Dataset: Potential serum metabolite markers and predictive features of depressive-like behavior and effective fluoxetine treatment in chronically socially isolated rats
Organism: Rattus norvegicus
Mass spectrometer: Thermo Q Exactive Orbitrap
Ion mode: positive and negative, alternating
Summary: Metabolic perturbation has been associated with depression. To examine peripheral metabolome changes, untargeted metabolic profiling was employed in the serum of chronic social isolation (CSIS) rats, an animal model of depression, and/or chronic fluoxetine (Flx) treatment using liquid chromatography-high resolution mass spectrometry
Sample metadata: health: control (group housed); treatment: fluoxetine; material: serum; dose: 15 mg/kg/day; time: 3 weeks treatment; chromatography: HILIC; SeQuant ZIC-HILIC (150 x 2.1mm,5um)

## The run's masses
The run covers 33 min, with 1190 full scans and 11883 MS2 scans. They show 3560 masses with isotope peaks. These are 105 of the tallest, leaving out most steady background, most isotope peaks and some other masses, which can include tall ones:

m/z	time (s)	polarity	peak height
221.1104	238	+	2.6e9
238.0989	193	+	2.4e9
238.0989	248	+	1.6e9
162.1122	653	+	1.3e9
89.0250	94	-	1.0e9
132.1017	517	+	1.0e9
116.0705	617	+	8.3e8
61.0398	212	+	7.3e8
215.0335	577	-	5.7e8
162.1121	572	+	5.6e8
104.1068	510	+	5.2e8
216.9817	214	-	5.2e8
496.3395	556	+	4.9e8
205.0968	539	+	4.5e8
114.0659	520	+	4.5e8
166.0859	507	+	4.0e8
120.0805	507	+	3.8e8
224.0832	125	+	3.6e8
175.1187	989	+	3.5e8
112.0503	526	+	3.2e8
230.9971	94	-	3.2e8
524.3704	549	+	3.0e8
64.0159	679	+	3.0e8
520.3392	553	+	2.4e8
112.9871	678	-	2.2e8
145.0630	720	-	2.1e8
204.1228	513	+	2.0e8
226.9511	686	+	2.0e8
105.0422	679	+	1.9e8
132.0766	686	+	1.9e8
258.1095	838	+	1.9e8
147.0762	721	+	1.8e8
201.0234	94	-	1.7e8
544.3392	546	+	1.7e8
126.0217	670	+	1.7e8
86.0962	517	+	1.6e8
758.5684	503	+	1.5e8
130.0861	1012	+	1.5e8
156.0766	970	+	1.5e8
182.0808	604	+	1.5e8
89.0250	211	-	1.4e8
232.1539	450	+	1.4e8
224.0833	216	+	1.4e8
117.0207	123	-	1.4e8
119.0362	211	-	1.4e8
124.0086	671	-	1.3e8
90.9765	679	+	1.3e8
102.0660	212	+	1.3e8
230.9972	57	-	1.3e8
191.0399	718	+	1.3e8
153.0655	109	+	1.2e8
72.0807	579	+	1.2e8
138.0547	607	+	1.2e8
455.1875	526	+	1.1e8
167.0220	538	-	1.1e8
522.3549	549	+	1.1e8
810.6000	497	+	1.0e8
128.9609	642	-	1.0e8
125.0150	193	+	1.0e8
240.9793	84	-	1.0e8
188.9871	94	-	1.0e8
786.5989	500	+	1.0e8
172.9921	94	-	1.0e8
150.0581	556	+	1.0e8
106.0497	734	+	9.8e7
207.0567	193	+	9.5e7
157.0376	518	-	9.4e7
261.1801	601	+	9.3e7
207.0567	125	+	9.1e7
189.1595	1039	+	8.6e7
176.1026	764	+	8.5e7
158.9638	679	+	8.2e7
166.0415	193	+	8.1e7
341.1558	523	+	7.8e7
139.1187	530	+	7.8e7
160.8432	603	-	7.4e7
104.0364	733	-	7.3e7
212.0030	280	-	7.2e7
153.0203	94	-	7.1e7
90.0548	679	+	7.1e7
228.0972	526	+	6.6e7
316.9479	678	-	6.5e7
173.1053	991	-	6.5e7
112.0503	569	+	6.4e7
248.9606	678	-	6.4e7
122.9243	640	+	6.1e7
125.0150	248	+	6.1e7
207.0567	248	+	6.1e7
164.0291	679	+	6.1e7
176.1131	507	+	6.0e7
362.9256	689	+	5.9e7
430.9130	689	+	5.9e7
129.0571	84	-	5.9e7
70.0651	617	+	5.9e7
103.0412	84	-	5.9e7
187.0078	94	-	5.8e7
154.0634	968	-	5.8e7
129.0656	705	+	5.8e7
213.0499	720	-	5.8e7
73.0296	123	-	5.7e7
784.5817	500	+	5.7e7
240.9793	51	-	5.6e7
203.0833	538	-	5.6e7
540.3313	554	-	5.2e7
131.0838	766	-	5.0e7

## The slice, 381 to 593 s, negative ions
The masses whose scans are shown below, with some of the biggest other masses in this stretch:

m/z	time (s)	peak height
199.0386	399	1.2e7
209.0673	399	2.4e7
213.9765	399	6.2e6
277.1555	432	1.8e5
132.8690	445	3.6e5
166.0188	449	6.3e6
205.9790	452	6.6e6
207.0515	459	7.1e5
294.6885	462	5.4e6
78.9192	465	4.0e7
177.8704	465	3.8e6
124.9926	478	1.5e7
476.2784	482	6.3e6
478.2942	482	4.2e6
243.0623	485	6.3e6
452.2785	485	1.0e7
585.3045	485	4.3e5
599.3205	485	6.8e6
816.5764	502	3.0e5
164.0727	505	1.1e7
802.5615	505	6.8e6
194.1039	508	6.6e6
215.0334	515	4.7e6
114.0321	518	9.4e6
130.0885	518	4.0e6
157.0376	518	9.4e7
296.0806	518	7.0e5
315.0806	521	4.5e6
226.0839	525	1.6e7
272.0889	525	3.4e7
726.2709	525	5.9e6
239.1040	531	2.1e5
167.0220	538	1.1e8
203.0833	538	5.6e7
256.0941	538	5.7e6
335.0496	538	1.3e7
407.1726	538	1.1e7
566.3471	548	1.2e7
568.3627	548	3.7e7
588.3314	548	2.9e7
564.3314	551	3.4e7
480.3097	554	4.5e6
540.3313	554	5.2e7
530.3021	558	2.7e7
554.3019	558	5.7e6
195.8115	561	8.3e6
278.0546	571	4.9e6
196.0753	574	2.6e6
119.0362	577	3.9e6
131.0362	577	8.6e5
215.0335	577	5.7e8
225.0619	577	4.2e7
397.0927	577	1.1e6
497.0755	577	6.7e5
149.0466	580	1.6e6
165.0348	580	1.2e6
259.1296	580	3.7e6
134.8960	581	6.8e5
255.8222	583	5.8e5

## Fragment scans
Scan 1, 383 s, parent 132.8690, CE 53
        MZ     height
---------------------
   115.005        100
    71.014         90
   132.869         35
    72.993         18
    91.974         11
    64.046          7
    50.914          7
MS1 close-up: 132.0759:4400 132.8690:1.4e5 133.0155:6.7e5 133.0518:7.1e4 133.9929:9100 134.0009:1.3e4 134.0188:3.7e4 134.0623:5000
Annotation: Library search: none. No confident formula. The spectrum may be mixed.

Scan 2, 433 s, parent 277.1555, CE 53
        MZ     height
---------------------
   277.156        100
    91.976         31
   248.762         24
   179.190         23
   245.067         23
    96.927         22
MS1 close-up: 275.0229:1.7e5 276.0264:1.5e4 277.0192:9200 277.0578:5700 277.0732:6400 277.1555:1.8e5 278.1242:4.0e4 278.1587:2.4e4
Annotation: Ion formula probably C15H21N2O3-. Some main peaks are unassigned, so the spectrum may be mixed.

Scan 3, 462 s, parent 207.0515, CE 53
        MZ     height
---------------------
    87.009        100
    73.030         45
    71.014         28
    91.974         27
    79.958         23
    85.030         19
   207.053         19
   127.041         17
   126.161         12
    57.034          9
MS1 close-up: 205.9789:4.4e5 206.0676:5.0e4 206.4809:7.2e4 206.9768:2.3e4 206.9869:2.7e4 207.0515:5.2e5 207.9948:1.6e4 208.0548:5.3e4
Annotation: Assigned product ions: 87.009 C3H3O3-, 73.030 C3H5O2-. The ion is C7H11O7-. (p = 0.91)

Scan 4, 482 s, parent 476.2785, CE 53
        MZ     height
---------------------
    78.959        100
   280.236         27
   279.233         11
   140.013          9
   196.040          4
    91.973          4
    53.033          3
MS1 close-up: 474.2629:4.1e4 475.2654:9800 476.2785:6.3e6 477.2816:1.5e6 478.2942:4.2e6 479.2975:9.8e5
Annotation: Fragments: 279.233 C18H31O2-, 196.040 C5H11NO5P-, 78.959 O3P-. Level 3: LPE 18:2 | C23H44NO7P | [M-H]-.

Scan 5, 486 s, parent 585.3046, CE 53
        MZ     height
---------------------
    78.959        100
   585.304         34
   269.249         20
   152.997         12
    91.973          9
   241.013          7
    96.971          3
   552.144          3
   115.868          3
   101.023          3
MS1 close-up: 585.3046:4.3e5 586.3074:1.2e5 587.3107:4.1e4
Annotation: Fragment formulas: 269.249 C17H33O2-, 78.959 O3P-. Lipid: LPI 17:0 (C26H51O12P, [M-H]-).

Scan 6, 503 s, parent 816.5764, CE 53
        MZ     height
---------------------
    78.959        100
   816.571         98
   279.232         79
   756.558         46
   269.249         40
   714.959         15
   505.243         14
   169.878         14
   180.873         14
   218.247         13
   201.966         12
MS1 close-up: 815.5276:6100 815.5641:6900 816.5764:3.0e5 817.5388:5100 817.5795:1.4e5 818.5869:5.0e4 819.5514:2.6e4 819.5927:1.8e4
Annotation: Peaks explained: 756.558 C42H79NO8P-, 269.249 C17H33O2-, 78.959 O3P-. The fragments point to phosphatidylcholine: PC 17:0_18:2, C43H82NO8P, [M+HCOO]-.

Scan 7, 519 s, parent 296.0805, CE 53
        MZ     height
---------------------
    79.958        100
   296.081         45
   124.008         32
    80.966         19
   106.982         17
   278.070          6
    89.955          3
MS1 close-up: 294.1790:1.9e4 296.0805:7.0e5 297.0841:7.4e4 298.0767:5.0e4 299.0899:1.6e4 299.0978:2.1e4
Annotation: Fragments: 124.008 C2H6NO3S-, 80.966 HO3S-. Likely formula C10H19NO7S ([M-H]-, ion C10H18NO7S-). (p = 0.98)

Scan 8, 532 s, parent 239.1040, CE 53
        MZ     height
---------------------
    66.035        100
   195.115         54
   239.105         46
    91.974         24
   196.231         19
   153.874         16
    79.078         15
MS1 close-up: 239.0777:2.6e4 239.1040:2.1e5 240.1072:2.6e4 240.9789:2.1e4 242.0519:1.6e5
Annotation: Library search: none. Formula candidates: C11H15N2O4- 0.21. Precursor loses CO2 to 195.115.

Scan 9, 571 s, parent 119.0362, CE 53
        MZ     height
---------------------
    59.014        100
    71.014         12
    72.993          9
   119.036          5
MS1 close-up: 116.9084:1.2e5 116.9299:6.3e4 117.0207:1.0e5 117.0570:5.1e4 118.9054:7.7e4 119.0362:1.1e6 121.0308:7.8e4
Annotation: Ion formula probably C5H3N4-. This ion alone may not settle the call. Some main peaks are unassigned, so the spectrum may be mixed.

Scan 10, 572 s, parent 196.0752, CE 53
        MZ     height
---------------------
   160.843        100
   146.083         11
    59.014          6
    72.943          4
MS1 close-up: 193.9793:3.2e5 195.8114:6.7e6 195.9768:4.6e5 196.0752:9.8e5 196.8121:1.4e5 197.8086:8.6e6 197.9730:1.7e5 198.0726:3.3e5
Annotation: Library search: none. No confident formula. The spectrum may be mixed.

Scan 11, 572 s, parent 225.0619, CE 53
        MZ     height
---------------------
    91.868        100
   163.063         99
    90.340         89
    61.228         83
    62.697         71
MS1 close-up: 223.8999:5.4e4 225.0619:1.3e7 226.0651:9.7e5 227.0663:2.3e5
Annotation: Ion formula probably C8H9N4O4-. This ion alone may not settle the call. Some main peaks are unassigned, so the spectrum may be mixed.

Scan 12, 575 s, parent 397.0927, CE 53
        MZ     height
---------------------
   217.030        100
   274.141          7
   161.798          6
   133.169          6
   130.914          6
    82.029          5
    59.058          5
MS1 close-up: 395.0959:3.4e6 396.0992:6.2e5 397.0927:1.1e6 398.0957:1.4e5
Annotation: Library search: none. Formula candidates: C21H17O8- 0.22. Precursor loses C6H12O6 to 217.030.

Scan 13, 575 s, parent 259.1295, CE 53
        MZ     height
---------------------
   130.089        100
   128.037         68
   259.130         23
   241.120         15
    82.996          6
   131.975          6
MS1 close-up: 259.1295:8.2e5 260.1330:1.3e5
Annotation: The ion is C11H19N2O5-. A better scan would help confirm this. (p = 0.97)

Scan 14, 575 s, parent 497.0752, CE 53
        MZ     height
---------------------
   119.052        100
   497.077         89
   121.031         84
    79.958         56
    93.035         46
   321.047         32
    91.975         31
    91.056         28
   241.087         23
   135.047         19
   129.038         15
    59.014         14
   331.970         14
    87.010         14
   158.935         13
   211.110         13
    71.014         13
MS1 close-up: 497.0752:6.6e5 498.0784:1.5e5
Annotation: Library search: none. Formula candidates: C28H15F2N2O3S- 0.26.

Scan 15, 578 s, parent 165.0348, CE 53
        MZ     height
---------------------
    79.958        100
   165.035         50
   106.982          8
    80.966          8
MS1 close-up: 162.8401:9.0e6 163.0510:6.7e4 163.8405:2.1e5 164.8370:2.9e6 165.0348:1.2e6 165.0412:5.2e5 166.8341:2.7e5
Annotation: Reads as inorganic or metal-containing ion. (p = 0.80) The spectrum may be mixed.

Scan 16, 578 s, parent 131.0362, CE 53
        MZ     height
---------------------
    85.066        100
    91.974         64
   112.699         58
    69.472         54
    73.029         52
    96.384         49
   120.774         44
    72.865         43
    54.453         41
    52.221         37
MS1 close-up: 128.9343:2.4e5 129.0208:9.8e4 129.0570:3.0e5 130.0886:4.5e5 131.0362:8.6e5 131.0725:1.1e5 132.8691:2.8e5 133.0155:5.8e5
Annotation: Ion formula probably C6H3N4-. Some main peaks are unassigned, so the spectrum may be mixed.

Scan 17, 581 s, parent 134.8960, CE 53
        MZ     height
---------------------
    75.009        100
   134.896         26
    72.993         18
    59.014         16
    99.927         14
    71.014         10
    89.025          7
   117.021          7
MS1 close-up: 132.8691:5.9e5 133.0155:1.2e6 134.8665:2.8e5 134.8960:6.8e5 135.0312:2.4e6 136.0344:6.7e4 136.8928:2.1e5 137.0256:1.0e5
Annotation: Reads as inorganic or metal-containing ion. A better scan would help confirm this. (p = 0.78) The spectrum may be mixed.

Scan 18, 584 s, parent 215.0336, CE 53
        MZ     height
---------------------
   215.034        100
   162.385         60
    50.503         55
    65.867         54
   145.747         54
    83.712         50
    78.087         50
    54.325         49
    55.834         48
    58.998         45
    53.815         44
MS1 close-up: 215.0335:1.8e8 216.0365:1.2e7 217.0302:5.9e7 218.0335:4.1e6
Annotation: Ion formula probably C7H8ClN4O2-. This ion alone may not settle the call. Some main peaks are unassigned, so the spectrum may be mixed.

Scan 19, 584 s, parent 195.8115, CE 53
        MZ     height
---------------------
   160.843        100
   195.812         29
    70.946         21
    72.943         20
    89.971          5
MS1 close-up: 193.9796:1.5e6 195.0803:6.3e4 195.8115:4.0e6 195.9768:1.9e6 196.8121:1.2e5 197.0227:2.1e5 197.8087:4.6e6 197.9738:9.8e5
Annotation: Reads as inorganic or metal-containing ion. (p = 0.80)

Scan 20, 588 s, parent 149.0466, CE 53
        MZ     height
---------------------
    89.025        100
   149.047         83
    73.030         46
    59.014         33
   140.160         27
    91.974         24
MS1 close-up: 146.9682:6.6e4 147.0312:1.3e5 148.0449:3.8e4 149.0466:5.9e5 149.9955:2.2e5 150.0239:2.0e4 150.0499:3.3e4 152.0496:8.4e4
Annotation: Ion formula probably C6H5N4O-.

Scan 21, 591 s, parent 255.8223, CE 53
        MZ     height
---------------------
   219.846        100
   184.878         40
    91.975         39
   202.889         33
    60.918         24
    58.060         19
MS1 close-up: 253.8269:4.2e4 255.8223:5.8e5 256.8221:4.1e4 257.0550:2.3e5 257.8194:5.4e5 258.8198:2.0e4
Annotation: Reads as inorganic or metal-containing ion. (p = 0.80)

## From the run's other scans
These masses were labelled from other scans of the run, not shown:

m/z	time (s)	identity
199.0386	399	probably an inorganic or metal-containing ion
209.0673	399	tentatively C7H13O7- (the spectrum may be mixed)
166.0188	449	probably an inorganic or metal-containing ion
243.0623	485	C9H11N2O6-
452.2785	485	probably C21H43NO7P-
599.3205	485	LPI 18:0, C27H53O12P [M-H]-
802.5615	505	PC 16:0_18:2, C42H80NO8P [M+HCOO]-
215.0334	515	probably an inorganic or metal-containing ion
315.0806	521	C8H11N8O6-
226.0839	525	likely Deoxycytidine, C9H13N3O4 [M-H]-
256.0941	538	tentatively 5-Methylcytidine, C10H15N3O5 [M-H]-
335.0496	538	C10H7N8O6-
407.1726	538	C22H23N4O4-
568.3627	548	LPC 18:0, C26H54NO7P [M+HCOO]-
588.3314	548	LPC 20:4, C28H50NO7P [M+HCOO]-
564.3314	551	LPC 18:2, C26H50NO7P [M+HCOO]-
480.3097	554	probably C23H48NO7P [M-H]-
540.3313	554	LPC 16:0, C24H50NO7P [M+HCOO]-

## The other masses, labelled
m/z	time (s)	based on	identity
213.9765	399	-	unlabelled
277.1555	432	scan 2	tentatively C15H21N2O3- (the spectrum may be mixed)
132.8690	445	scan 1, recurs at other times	unlabelled (perhaps background, or a peak's tail)
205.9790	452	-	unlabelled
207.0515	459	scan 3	C7H11O7-
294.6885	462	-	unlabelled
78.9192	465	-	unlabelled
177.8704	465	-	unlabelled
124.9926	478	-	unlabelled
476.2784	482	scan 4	LPE 18:2, C23H44NO7P [M-H]-
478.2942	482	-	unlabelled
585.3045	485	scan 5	LPI 17:0, C26H51O12P [M-H]-
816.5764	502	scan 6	PC 17:0_18:2, C43H82NO8P [M+HCOO]-
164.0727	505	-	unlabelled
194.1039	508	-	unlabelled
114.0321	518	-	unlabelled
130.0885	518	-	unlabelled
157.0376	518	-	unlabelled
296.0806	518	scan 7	probably C10H19NO7S [M-H]-
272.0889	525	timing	probably [M+HCOO]- of the molecule that gives 226.0839 (likely Deoxycytidine)
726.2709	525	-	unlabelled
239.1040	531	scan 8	unlabelled
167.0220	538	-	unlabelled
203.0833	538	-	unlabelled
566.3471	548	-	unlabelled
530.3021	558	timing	probably [M+Cl]- of the molecule that gives 540.3313 (LPC 16:0)
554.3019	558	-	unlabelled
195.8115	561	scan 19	probably an inorganic or metal-containing ion
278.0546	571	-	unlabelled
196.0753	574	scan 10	unlabelled
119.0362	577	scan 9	tentatively C5H3N4- (the spectrum may be mixed)
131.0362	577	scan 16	tentatively C6H3N4- (the spectrum may be mixed)
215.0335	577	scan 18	tentatively C7H8ClN4O2- (the spectrum may be mixed)
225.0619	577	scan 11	tentatively C8H9N4O4- (the spectrum may be mixed)
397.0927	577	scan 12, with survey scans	probably an isotope peak of 395.0960
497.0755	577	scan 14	unlabelled
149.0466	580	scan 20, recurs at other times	tentatively C6H5N4O- (perhaps background, or a peak's tail)
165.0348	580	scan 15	probably an inorganic or metal-containing ion
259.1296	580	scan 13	probably C11H19N2O5-
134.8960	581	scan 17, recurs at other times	probably an inorganic or metal-containing ion (perhaps background, or a peak's tail)
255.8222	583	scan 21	probably an inorganic or metal-containing ion

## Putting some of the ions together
- At 525 s, 2 masses probably come from one molecule, likely Deoxycytidine (C9H13N3O4): 226.0839 [M-H]- and 272.0889 [M+HCOO]-.
- At 554 s, 2 masses probably come from one molecule, LPC 16:0 (C24H50NO7P): 540.3313 [M+HCOO]- and 530.3021 [M+Cl]-.